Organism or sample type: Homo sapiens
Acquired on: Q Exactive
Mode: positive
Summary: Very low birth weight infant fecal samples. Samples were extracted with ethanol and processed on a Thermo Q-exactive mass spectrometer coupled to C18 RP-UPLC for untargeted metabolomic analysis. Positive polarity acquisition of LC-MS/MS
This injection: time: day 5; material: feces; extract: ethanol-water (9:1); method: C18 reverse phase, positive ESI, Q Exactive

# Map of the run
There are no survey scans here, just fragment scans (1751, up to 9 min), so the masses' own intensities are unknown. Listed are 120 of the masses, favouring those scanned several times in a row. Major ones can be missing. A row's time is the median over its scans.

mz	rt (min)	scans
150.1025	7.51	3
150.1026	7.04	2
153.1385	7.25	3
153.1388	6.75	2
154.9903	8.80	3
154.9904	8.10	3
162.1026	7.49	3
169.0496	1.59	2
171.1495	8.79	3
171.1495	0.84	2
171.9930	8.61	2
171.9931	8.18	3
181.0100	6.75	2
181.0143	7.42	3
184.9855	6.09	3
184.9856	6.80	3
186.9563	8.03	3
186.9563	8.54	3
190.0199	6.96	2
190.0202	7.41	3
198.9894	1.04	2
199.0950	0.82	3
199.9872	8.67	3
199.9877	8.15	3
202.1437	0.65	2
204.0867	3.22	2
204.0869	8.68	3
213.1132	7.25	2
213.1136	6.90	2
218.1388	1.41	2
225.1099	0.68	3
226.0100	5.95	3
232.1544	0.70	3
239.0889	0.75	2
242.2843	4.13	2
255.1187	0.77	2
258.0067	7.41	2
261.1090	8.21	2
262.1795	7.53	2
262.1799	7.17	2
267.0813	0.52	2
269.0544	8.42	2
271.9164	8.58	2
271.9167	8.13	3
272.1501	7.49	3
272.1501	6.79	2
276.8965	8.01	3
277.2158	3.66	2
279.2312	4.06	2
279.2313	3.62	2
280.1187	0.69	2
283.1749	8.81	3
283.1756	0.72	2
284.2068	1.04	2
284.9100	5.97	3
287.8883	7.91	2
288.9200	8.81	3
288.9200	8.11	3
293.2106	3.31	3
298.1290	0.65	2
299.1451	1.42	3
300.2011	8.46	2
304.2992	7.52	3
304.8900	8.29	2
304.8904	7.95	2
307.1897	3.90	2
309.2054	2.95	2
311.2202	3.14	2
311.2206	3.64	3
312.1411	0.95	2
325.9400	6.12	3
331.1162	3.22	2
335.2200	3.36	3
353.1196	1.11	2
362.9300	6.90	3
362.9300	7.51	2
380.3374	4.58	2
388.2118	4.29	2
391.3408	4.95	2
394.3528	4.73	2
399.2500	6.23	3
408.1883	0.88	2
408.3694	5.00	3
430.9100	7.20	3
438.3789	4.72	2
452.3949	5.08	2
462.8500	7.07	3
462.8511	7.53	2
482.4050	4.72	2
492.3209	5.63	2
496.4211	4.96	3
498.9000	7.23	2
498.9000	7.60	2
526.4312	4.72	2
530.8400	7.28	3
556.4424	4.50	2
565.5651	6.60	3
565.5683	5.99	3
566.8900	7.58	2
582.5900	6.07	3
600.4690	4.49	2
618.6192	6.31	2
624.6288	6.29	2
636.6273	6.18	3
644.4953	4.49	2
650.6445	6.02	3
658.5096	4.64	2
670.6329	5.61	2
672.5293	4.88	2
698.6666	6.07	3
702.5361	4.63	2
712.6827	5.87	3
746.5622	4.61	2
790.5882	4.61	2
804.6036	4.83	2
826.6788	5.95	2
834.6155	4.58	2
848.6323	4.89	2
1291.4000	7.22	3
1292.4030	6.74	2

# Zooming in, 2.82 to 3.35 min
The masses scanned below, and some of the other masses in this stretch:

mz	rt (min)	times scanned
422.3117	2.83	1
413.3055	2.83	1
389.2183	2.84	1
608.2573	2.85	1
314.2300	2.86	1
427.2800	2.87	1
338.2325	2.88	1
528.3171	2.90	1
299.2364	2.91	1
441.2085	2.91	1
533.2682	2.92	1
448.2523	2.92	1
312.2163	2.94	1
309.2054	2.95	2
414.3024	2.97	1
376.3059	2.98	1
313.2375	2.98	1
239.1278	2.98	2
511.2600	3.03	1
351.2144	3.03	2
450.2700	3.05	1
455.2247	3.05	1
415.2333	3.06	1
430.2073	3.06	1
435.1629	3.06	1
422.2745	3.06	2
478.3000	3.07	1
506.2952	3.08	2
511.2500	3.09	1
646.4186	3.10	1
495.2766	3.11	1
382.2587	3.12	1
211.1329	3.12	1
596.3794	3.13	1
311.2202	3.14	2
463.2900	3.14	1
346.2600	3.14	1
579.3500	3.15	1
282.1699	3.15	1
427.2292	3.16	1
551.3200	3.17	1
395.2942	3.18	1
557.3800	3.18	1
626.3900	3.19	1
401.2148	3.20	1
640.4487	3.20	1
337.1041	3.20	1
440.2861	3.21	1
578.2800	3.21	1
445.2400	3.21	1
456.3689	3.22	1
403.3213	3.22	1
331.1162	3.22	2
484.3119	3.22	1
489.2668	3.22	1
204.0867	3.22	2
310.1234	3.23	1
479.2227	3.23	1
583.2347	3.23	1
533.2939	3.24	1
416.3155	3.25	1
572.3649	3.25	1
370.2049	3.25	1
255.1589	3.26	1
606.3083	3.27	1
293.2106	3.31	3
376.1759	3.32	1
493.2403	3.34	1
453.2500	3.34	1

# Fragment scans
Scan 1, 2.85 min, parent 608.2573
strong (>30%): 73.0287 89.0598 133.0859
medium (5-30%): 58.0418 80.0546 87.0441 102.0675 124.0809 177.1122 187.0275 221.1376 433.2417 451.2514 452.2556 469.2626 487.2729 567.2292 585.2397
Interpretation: Low-mass fragments fit 89.0598 C4H9O2+, 87.0441 C4H7O2+, 73.0287 C3H5O2+. Often a marker: 89.0598 (polyethylene glycol unit); isomers are possible. No confident formula. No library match.

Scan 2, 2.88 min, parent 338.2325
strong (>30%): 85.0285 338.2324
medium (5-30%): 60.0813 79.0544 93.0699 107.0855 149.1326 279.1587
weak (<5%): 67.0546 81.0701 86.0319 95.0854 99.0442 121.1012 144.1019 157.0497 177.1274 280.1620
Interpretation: CAR 12:3, C19H31NO4, [M+H]+; acylcarnitine by its class-specific fragments.
Peak assignments: m/z 338.2324 C19H32NO4+ (precursor) | m/z 279.1587 C16H23O4+ (loss of C3H9N) | m/z 149.1326 C11H17+ | m/z 107.0855 C8H11+ | m/z 93.0699 C7H9+ | m/z 85.0285 C4H5O2+ | m/z 81.0701 C6H9+ | m/z 79.0544 C6H7+ | m/z 60.0813 C3H10N+

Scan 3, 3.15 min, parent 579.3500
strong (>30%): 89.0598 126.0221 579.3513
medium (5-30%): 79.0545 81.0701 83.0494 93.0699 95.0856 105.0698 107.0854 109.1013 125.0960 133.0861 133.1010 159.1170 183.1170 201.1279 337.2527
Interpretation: Ion formula probably C32H51O9+. This ion alone may not settle the call. Estimated probability 0.69.
Peak assignments: m/z 579.3513 C32H51O9+ (precursor) | m/z 337.2527 C24H33O+ | m/z 201.1279 C14H17O+ | m/z 183.1170 C14H15+ | m/z 159.1170 C12H15+ | m/z 133.1010 C10H13+ | m/z 125.0960 C8H13O+ | m/z 109.1013 C8H13+ | m/z 107.0854 C8H11+ | m/z 105.0698 C8H9+ | m/z 95.0856 C7H11+ | m/z 93.0699 C7H9+ | m/z 83.0494 C5H7O+ | m/z 81.0701 C6H9+ | m/z 79.0545 C6H7+

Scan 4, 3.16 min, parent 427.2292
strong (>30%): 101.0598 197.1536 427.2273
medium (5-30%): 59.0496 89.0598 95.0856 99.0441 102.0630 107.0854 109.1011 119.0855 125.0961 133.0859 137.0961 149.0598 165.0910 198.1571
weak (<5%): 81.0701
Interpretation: Ion formula probably C20H36NaO8+.
Peak assignments: m/z 427.2273 C20H36NaO8+ (precursor) | m/z 197.1536 C12H21O2+ | m/z 165.0910 C10H13O2+ | m/z 149.0598 C9H9O2+ | m/z 137.0961 C9H13O+ | m/z 133.0859 C6H13O3+ | m/z 125.0961 C8H13O+ | m/z 119.0855 C9H11+ | m/z 109.1011 C8H13+ | m/z 107.0854 C8H11+ | m/z 101.0598 C5H9O2+ | m/z 99.0441 C5H7O2+ | m/z 95.0856 C7H11+ | m/z 89.0598 C4H9O2+ | m/z 81.0701 C6H9+ | m/z 59.0496 C3H7O+

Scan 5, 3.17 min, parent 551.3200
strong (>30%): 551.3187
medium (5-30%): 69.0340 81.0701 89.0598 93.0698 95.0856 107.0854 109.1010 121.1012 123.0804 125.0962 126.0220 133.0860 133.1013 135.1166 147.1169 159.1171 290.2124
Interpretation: Ion formula probably C30H47O9+. Estimated probability 0.61.
Peak assignments: m/z 551.3187 C30H47O9+ (precursor) | m/z 159.1171 C12H15+ | m/z 147.1169 C11H15+ | m/z 135.1166 C10H15+ | m/z 133.1013 C10H13+ | m/z 133.0860 C6H13O3+ | m/z 125.0962 C8H13O+ | m/z 123.0804 C8H11O+ | m/z 121.1012 C9H13+ | m/z 109.1010 C8H13+ | m/z 107.0854 C8H11+ | m/z 95.0856 C7H11+ | m/z 93.0698 C7H9+ | m/z 89.0598 C4H9O2+ | m/z 81.0701 C6H9+ | m/z 69.0340 C4H5O+

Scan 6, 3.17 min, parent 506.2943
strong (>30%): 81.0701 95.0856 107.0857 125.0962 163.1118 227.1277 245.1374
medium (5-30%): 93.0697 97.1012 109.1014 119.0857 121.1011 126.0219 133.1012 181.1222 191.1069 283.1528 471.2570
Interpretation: Likely formula C24H40O10 ([M+NH4]+, ion C24H44NO10+). A better scan would help confirm this. Estimated probability 0.79.
Peak assignments: m/z 471.2570 C24H39O9+ (loss of H2O + NH3) | m/z 283.1528 C15H23O5+ | m/z 245.1374 C12H21O5+ | m/z 227.1277 C12H19O4+ | m/z 191.1069 C12H15O2+ | m/z 181.1222 C11H17O2+ | m/z 163.1118 C11H15O+ | m/z 133.1012 C10H13+ | m/z 125.0962 C8H13O+ | m/z 121.1011 C9H13+ | m/z 119.0857 C9H11+ | m/z 109.1014 C8H13+ | m/z 107.0857 C8H11+ | m/z 97.1012 C7H13+ | m/z 95.0856 C7H11+ | m/z 93.0697 C7H9+ | m/z 81.0701 C6H9+

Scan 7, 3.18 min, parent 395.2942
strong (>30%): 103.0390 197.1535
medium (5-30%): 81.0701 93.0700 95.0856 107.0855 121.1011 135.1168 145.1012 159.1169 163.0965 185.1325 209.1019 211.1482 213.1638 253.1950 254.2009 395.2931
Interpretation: Ion formula probably C27H39O2+. Estimated probability 0.80.
Peak assignments: m/z 395.2931 C27H39O2+ (precursor) | m/z 253.1950 C19H25+ | m/z 213.1638 C16H21+ | m/z 211.1482 C16H19+ | m/z 197.1535 C12H21O2+ | m/z 185.1325 C14H17+ | m/z 159.1169 C12H15+ | m/z 145.1012 C11H13+ | m/z 135.1168 C10H15+ | m/z 121.1011 C9H13+ | m/z 107.0855 C8H11+ | m/z 95.0856 C7H11+ | m/z 93.0700 C7H9+ | m/z 81.0701 C6H9+

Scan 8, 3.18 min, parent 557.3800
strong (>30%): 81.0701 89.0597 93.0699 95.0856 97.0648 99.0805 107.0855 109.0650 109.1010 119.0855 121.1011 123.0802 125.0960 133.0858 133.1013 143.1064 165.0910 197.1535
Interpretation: Low-mass fragments fit 133.1013 C10H13+, 121.1011 C9H13+, 119.0855 C9H11+, 109.1010 C8H13+, 107.0855 C8H11+, 95.0856 C7H11+, 93.0699 C7H9+, 89.0597 C4H9O2+, 81.0701 C6H9+. Often a marker: 89.0597 (polyethylene glycol unit); isomers are possible. Tentative formulas, best first: C29H53N2O8+ 0.17; C27H58O9P+ 0.08. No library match.

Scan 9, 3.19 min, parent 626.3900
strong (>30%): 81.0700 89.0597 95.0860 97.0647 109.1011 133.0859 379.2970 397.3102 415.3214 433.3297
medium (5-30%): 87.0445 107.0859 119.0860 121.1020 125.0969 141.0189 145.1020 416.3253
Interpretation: Likely formula C33H52O10 ([M+NH4]+, ion C33H56NO10+). A better scan would help confirm this. Estimated probability 0.86.
Peak assignments: m/z 433.3297 C27H45O4+ | m/z 415.3214 C27H43O3+ | m/z 397.3102 C27H41O2+ | m/z 145.1020 C11H13+ | m/z 141.0189 C6H5O4+ | m/z 133.0859 C6H13O3+ | m/z 125.0969 C8H13O+ | m/z 121.1020 C9H13+ | m/z 119.0860 C9H11+ | m/z 109.1011 C8H13+ | m/z 107.0859 C8H11+ | m/z 97.0647 C6H9O+ | m/z 95.0860 C7H11+ | m/z 89.0597 C4H9O2+ | m/z 87.0445 C4H7O2+ | m/z 81.0700 C6H9+

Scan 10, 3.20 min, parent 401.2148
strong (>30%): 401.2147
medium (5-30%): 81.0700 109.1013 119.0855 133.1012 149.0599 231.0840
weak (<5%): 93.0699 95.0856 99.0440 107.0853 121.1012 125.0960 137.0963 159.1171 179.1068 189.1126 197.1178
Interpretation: Likely formula C18H34O8 ([M+Na]+, ion C18H34NaO8+). Estimated probability 0.89.
Peak assignments: m/z 401.2147 C18H34NaO8+ (precursor) | m/z 231.0840 C8H16NaO6+ | m/z 197.1178 C11H17O3+ | m/z 189.1126 C9H17O4+ | m/z 179.1068 C11H15O2+ | m/z 159.1171 C12H15+ | m/z 149.0599 C9H9O2+ | m/z 137.0963 C9H13O+ | m/z 133.1012 C10H13+ | m/z 125.0960 C8H13O+ | m/z 121.1012 C9H13+ | m/z 119.0855 C9H11+ | m/z 109.1013 C8H13+ | m/z 107.0853 C8H11+ | m/z 99.0440 C5H7O2+ | m/z 95.0856 C7H11+ | m/z 93.0699 C7H9+ | m/z 81.0700 C6H9+

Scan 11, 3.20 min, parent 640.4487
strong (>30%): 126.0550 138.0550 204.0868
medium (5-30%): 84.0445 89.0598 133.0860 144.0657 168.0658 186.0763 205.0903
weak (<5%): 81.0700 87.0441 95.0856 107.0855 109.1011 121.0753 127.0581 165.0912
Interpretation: Low-mass fragments fit 144.0657 C6H10NO3+, 89.0598 C4H9O2+, 84.0445 C4H6NO+. Often a marker: 84.0445 (glutamate or glutamine fragment); isomers are possible. No confident formula. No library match.

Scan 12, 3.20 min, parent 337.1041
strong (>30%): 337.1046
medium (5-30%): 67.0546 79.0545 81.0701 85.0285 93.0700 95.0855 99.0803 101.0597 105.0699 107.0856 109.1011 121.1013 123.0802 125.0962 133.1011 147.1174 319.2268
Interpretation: Likely formula C18H18O5 ([M+Na]+, ion C18H18NaO5+). Estimated probability 0.73.
Peak assignments: m/z 337.1046 C18H18NaO5+ (precursor) | m/z 147.1174 C11H15+ | m/z 133.1011 C10H13+ | m/z 125.0962 C8H13O+ | m/z 123.0802 C8H11O+ | m/z 121.1013 C9H13+ | m/z 109.1011 C8H13+ | m/z 107.0856 C8H11+ | m/z 105.0699 C8H9+ | m/z 101.0597 C5H9O2+ | m/z 99.0803 C6H11O+ | m/z 95.0855 C7H11+ | m/z 93.0700 C7H9+ | m/z 85.0285 C4H5O2+ | m/z 81.0701 C6H9+ | m/z 79.0545 C6H7+ | m/z 67.0546 C5H7+

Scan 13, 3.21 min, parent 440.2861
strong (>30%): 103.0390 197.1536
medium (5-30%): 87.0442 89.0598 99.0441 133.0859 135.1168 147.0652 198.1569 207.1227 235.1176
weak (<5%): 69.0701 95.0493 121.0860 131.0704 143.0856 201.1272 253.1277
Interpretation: Likely formula C20H38O9 ([M+NH4]+, ion C20H42NO9+). Estimated probability 0.81.
Peak assignments: m/z 253.1277 C10H21O7+ | m/z 235.1176 C10H19O6+ | m/z 207.1227 C9H19O5+ | m/z 197.1536 C12H21O2+ | m/z 147.0652 C6H11O4+ | m/z 143.0856 C11H11+ | m/z 135.1168 C10H15+ | m/z 133.0859 C6H13O3+ | m/z 131.0704 C6H11O3+ | m/z 121.0860 C5H13O3+ | m/z 103.0390 C4H7O3+ | m/z 99.0441 C5H7O2+ | m/z 95.0493 C6H7O+ | m/z 89.0598 C4H9O2+ | m/z 87.0442 C4H7O2+

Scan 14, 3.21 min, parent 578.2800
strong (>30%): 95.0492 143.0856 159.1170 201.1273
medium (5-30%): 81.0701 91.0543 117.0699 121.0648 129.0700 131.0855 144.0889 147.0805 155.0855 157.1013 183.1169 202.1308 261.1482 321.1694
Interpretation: Likely formula C26H40O13 ([M+NH4]+, ion C26H44NO13+). Estimated probability 0.88.
Peak assignments: m/z 321.1694 C18H25O5+ | m/z 261.1482 C16H21O3+ | m/z 201.1273 C14H17O+ | m/z 183.1169 C14H15+ | m/z 159.1170 C12H15+ | m/z 157.1013 C12H13+ | m/z 155.0855 C12H11+ | m/z 147.0805 C10H11O+ | m/z 143.0856 C11H11+ | m/z 131.0855 C10H11+ | m/z 129.0700 C10H9+ | m/z 121.0648 C8H9O+ | m/z 117.0699 C9H9+ | m/z 95.0492 C6H7O+ | m/z 91.0543 C7H7+ | m/z 81.0701 C6H9+

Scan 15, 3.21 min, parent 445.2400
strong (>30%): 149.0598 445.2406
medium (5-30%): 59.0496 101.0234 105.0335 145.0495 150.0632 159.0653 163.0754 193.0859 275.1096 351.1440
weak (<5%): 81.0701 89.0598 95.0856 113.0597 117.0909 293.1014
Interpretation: Comes out with scan 13, and the two masses fit one molecule, C20H38O9, as [M+NH4]+ there and [M+Na]+ here. Without that clue: Ion formula probably C22H37O9+. A better scan would help confirm this. Estimated probability 0.80.
Peak assignments: m/z 445.2406 C22H37O9+ (precursor) | m/z 193.0859 C11H13O3+ | m/z 163.0754 C10H11O2+ | m/z 159.0653 C7H11O4+ | m/z 149.0598 C9H9O2+ | m/z 145.0495 C6H9O4+ | m/z 117.0909 C6H13O2+ | m/z 105.0335 C7H5O+ | m/z 101.0234 C4H5O3+ | m/z 59.0496 C3H7O+

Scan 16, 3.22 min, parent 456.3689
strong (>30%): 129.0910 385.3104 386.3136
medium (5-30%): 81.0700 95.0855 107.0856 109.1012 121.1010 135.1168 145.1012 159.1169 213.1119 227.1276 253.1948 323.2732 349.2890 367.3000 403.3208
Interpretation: Likely formula C26H46O5 ([M+NH4]+, ion C26H50NO5+). Estimated probability 0.87.
Chance of each structure for C26H46O5 [M+NH4]+: 0.24 CC(O)C(O)CCC(C)C1CCC2C3C(O)CC4CC(O)CCC4(C)C3CC(O)C12C | 0.08 CCC(O)CCC1(C)CCC(O)C2C1CC(O)C1(C)C(C(C)CC(C)C(=O)O)CCC21 | 0.06 CC(CCC(O)CCO)C1CCC2C3C(O)CC4CC(O)CCC4(C)C3CC(O)C12C | 0.62 something else
Peak assignments: m/z 403.3208 C26H43O3+ (loss of 2 H2O + NH3) | m/z 385.3104 C26H41O2+ | m/z 367.3000 C26H39O+ | m/z 323.2732 C24H35+ | m/z 227.1276 C12H19O4+ | m/z 213.1119 C11H17O4+ | m/z 159.1169 C12H15+ | m/z 145.1012 C11H13+ | m/z 135.1168 C10H15+ | m/z 129.0910 C7H13O2+ | m/z 121.1010 C9H13+ | m/z 109.1012 C8H13+ | m/z 107.0856 C8H11+ | m/z 95.0855 C7H11+ | m/z 81.0700 C6H9+

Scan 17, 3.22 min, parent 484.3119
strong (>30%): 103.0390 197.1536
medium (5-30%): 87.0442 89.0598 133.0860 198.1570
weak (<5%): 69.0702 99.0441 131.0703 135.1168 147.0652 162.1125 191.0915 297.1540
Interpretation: Likely formula C22H42O10 ([M+NH4]+, ion C22H46NO10+). Estimated probability 0.86.
Peak assignments: m/z 197.1536 C12H21O2+ | m/z 147.0652 C6H11O4+ | m/z 135.1168 C10H15+ | m/z 133.0860 C6H13O3+ | m/z 131.0703 C6H11O3+ | m/z 103.0390 C4H7O3+ | m/z 99.0441 C5H7O2+ | m/z 89.0598 C4H9O2+ | m/z 87.0442 C4H7O2+

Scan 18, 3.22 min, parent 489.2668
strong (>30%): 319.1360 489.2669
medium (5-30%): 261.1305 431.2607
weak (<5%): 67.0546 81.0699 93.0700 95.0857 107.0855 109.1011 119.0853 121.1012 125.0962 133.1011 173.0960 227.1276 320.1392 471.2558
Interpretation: Appears at about the same time as scan 17, and together they fit one molecule, C22H42O10, as [M+NH4]+ there and [M+Na]+ here. So this ion is probably C22H42NaO10+.
Peak assignments: m/z 489.2669 C22H42NaO10+ (precursor) | m/z 471.2558 C22H40NaO9+ (loss of H2O) | m/z 431.2607 C20H40NaO8+ (loss of C2H2O2) | m/z 319.1360 C12H24NaO8+ | m/z 261.1305 C10H22NaO6+ | m/z 227.1276 C12H19O4+ | m/z 173.0960 C12H13O+ | m/z 133.1011 C10H13+ | m/z 125.0962 C8H13O+ | m/z 121.1012 C9H13+ | m/z 119.0853 C9H11+ | m/z 109.1011 C8H13+ | m/z 107.0855 C8H11+ | m/z 95.0857 C7H11+ | m/z 93.0700 C7H9+ | m/z 81.0699 C6H9+ | m/z 67.0546 C5H7+

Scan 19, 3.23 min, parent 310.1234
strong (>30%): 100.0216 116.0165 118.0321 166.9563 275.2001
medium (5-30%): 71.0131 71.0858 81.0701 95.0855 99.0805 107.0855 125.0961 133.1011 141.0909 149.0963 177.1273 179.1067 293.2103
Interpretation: Likely formula C12H24NO4PS ([M+H]+, ion C12H25NO4PS+). A better scan would help confirm this. Estimated probability 0.77.
Peak assignments: m/z 166.9563 C3H4O4PS+ | m/z 149.0963 C10H13O+ | m/z 133.1011 C10H13+ | m/z 125.0961 C8H13O+ | m/z 118.0321 C4H8NOS+ | m/z 116.0165 C4H6NOS+ | m/z 107.0855 C8H11+ | m/z 100.0216 C4H6NS+ | m/z 99.0805 C6H11O+ | m/z 95.0855 C7H11+ | m/z 81.0701 C6H9+ | m/z 71.0858 C5H11+

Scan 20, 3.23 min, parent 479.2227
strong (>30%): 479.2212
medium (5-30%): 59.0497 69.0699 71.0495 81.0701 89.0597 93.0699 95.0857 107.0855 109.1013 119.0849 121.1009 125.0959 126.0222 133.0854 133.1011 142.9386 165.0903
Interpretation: Low-mass fragments fit 133.1011 C10H13+, 121.1009 C9H13+, 109.1013 C8H13+, 107.0855 C8H11+, 95.0857 C7H11+, 93.0699 C7H9+, 89.0597 C4H9O2+, 81.0701 C6H9+, 69.0699 C5H9+, 59.0497 C3H7O+. Often a marker: 89.0597 (polyethylene glycol unit); isomers are possible. No confident formula. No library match.

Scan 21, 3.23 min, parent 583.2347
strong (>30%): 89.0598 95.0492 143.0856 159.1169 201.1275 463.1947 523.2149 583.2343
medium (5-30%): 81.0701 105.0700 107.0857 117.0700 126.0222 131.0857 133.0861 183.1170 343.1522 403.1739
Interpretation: Elutes with scan 14, and the two masses fit one molecule, C26H40O13, as [M+NH4]+ there and [M+Na]+ here. That would make the ion C26H40NaO13+.
Peak assignments: m/z 583.2343 C26H40NaO13+ (precursor) | m/z 523.2149 C24H36NaO11+ (loss of C2H4O2) | m/z 403.1739 C20H28NaO7+ | m/z 343.1522 C18H24NaO5+ | m/z 201.1275 C14H17O+ | m/z 183.1170 C14H15+ | m/z 159.1169 C12H15+ | m/z 143.0856 C11H11+ | m/z 133.0861 C6H13O3+ | m/z 131.0857 C10H11+ | m/z 117.0700 C9H9+ | m/z 107.0857 C8H11+ | m/z 105.0700 C8H9+ | m/z 95.0492 C6H7O+ | m/z 89.0598 C4H9O2+ | m/z 81.0701 C6H9+

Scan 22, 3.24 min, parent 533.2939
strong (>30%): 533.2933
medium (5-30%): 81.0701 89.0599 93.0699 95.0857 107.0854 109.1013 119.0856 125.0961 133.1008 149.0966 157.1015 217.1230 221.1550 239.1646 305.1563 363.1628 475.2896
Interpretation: Likely formula C24H46O11 ([M+Na]+, ion C24H46NaO11+). This ion alone may not settle the call. Estimated probability 0.88.
Peak assignments: m/z 533.2933 C24H46NaO11+ (precursor) | m/z 305.1563 C12H26NaO7+ | m/z 239.1646 C14H23O3+ | m/z 221.1550 C14H21O2+ | m/z 217.1230 C14H17O2+ | m/z 157.1015 C12H13+ | m/z 149.0966 C10H13O+ | m/z 133.1008 C10H13+ | m/z 125.0961 C8H13O+ | m/z 119.0856 C9H11+ | m/z 109.1013 C8H13+ | m/z 107.0854 C8H11+ | m/z 95.0857 C7H11+ | m/z 93.0699 C7H9+ | m/z 89.0599 C4H9O2+ | m/z 81.0701 C6H9+

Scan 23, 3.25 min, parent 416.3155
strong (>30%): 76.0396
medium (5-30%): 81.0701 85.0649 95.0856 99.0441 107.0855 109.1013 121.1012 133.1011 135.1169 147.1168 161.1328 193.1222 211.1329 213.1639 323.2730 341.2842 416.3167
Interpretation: Composition C26H42NO3+; not identified further. Estimated probability 1.00. Likely class: Steroids and steroid derivatives.
Peak assignments: m/z 416.3167 C26H42NO3+ (precursor) | m/z 341.2842 C24H37O+ (loss of C2H5NO2) | m/z 323.2730 C24H35+ (loss of C2H7NO3) | m/z 213.1639 C16H21+ | m/z 211.1329 C12H19O3+ | m/z 193.1222 C12H17O2+ | m/z 161.1328 C12H17+ | m/z 147.1168 C11H15+ | m/z 135.1169 C10H15+ | m/z 133.1011 C10H13+ | m/z 121.1012 C9H13+ | m/z 109.1013 C8H13+ | m/z 107.0855 C8H11+ | m/z 99.0441 C5H7O2+ | m/z 95.0856 C7H11+ | m/z 85.0649 C5H9O+ | m/z 81.0701 C6H9+ | m/z 76.0396 C2H6NO2+

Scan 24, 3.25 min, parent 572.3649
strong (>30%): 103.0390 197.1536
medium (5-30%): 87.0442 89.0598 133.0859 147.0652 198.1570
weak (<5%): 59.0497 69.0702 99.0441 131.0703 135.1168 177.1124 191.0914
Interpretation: Likely formula C26H50O12 ([M+NH4]+, ion C26H54NO12+). Estimated probability 0.99.
Peak assignments: m/z 197.1536 C12H21O2+ | m/z 147.0652 C6H11O4+ | m/z 135.1168 C10H15+ | m/z 133.0859 C6H13O3+ | m/z 103.0390 C4H7O3+ | m/z 99.0441 C5H7O2+ | m/z 89.0598 C4H9O2+ | m/z 87.0442 C4H7O2+

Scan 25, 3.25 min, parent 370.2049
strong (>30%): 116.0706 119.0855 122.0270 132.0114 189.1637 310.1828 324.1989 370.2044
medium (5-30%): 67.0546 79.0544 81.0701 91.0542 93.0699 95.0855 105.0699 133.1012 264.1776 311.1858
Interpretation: Likely formula C19H31NO4S ([M+H]+, ion C19H32NO4S+). Estimated probability 0.87. Likely class: Carboxylic acids and derivatives.
Peak assignments: m/z 370.2044 C19H32NO4S+ (precursor) | m/z 324.1989 C18H30NO2S+ (loss of CH2O2) | m/z 310.1828 C17H28NO2S+ (loss of C2H4O2) | m/z 264.1776 C16H26NS+ | m/z 189.1637 C14H21+ | m/z 133.1012 C10H13+ | m/z 132.0114 C4H6NO2S+ | m/z 122.0270 C3H8NO2S+ | m/z 119.0855 C9H11+ | m/z 116.0706 C5H10NO2+ | m/z 105.0699 C8H9+ | m/z 95.0855 C7H11+ | m/z 93.0699 C7H9+ | m/z 91.0542 C7H7+ | m/z 81.0701 C6H9+ | m/z 79.0544 C6H7+ | m/z 67.0546 C5H7+

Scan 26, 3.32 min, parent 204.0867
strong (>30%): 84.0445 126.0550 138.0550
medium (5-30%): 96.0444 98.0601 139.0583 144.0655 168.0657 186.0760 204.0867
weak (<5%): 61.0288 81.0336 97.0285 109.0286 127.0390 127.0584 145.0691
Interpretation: Composition C8H14NO5+; not identified further. Estimated probability 1.00. Likely class: Organooxygen compounds.
Peak assignments: m/z 204.0867 C8H14NO5+ (precursor) | m/z 186.0760 C8H12NO4+ (loss of H2O) | m/z 168.0657 C8H10NO3+ (loss of 2 H2O) | m/z 144.0655 C6H10NO3+ (loss of C2H4O2) | m/z 138.0550 C7H8NO2+ | m/z 126.0550 C6H8NO2+ (loss of C2H6O3) | m/z 98.0601 C5H8NO+ | m/z 96.0444 C5H6NO+ | m/z 84.0445 C4H6NO+

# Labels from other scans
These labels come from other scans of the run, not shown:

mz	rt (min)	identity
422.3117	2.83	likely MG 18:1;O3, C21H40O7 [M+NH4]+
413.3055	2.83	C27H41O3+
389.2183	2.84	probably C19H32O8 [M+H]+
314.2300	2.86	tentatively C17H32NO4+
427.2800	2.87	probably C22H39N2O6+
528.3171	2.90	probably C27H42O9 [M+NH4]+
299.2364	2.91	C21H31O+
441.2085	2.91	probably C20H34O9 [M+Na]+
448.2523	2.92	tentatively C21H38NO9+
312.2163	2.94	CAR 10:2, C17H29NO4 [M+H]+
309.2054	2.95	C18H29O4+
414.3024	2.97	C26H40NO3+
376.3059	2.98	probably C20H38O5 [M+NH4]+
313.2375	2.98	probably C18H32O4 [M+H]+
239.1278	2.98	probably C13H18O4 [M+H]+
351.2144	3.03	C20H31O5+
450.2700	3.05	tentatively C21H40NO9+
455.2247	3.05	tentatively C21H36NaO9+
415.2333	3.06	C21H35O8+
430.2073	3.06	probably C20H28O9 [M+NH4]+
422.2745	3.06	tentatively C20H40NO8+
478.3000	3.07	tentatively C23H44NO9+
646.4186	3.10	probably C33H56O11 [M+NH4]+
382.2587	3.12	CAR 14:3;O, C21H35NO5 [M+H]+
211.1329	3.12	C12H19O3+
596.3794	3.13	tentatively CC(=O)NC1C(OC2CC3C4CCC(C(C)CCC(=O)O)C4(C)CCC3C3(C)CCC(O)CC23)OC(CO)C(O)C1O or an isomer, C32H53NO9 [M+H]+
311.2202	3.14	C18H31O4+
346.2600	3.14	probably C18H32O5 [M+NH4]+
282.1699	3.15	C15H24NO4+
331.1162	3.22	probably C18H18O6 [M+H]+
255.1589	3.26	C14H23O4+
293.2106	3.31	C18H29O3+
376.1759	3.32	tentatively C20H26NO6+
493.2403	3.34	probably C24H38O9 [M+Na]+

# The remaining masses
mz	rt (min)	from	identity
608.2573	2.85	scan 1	unknown
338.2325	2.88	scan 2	CAR 12:3, C19H31NO4 [M+H]+
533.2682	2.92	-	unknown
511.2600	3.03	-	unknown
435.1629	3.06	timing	probably [M+Na]+ of the molecule that gives 430.2073 (C20H28O9)
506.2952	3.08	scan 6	probably C24H40O10 [M+NH4]+
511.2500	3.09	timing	probably [M+Na]+ of the molecule that gives 506.2952 (C24H40O10)
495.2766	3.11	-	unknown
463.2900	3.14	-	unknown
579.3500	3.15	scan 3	tentatively C32H51O9+
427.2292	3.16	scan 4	tentatively C20H36NaO8+
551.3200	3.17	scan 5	tentatively C30H47O9+
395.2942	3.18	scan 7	tentatively C27H39O2+
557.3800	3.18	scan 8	unknown
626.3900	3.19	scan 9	probably C33H52O10 [M+NH4]+
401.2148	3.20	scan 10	probably C18H34O8 [M+Na]+
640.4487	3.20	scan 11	unknown
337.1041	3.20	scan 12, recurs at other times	probably C18H18O5 [M+Na]+ (perhaps background, or a peak's tail)
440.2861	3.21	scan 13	probably C20H38O9 [M+NH4]+, in a PEG-type series, so probably a contaminant
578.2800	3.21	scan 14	probably C26H40O13 [M+NH4]+
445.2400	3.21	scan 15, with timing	tentatively C22H37O9+, though it may just be [M+Na]+ of the molecule that gives 440.2861 (C20H38O9)
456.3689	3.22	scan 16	probably C26H46O5 [M+NH4]+
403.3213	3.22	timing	probably [M+H-2H2O]+ of the molecule that gives 456.3689 (C26H46O5)
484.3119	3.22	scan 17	probably C22H42O10 [M+NH4]+, in a PEG-type series, so probably a contaminant
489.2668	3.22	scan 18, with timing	probably [M+Na]+ of the molecule that gives 484.3119 (C22H42O10), in a PEG-type series, so probably a contaminant
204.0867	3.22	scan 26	C8H14NO5+
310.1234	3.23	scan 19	probably C12H24NO4PS [M+H]+
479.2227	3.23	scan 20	unknown
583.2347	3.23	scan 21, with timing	probably [M+Na]+ of the molecule that gives 578.2800 (C26H40O13)
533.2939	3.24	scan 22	probably C24H46O11 [M+Na]+
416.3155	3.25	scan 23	C26H42NO3+
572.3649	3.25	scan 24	probably C26H50O12 [M+NH4]+, in a PEG-type series, so probably a contaminant
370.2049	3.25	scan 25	probably C19H31NO4S [M+H]+
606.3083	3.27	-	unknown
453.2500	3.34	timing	probably [M+H-H2O]+ of the molecule that gives 493.2403 (C24H38O9)

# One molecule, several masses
- At 3.06 min, 2 masses probably come from one molecule, C20H28O9: 430.2073 [M+NH4]+ and 435.1629 [M+Na]+.
- At 3.08 min, 2 masses probably come from one molecule, C24H40O10: 506.2952 [M+NH4]+ and 511.2500 [M+Na]+.
- At 3.21 min, 2 masses probably come from one molecule, C26H40O13: 578.2800 [M+NH4]+ and 583.2347 [M+Na]+.
- At 3.22 min, 2 masses probably come from one molecule, C26H46O5: 456.3689 [M+NH4]+ and 403.3213 [M+H-2H2O]+.
- At 3.22 min, 2 masses probably come from one molecule, C22H42O10, in a PEG-type series, so probably a contaminant: 484.3119 [M+NH4]+ and 489.2668 [M+Na]+.
- At 3.34 min, 2 masses probably come from one molecule, C24H38O9: 493.2403 [M+Na]+ and 453.2500 [M+H-H2O]+.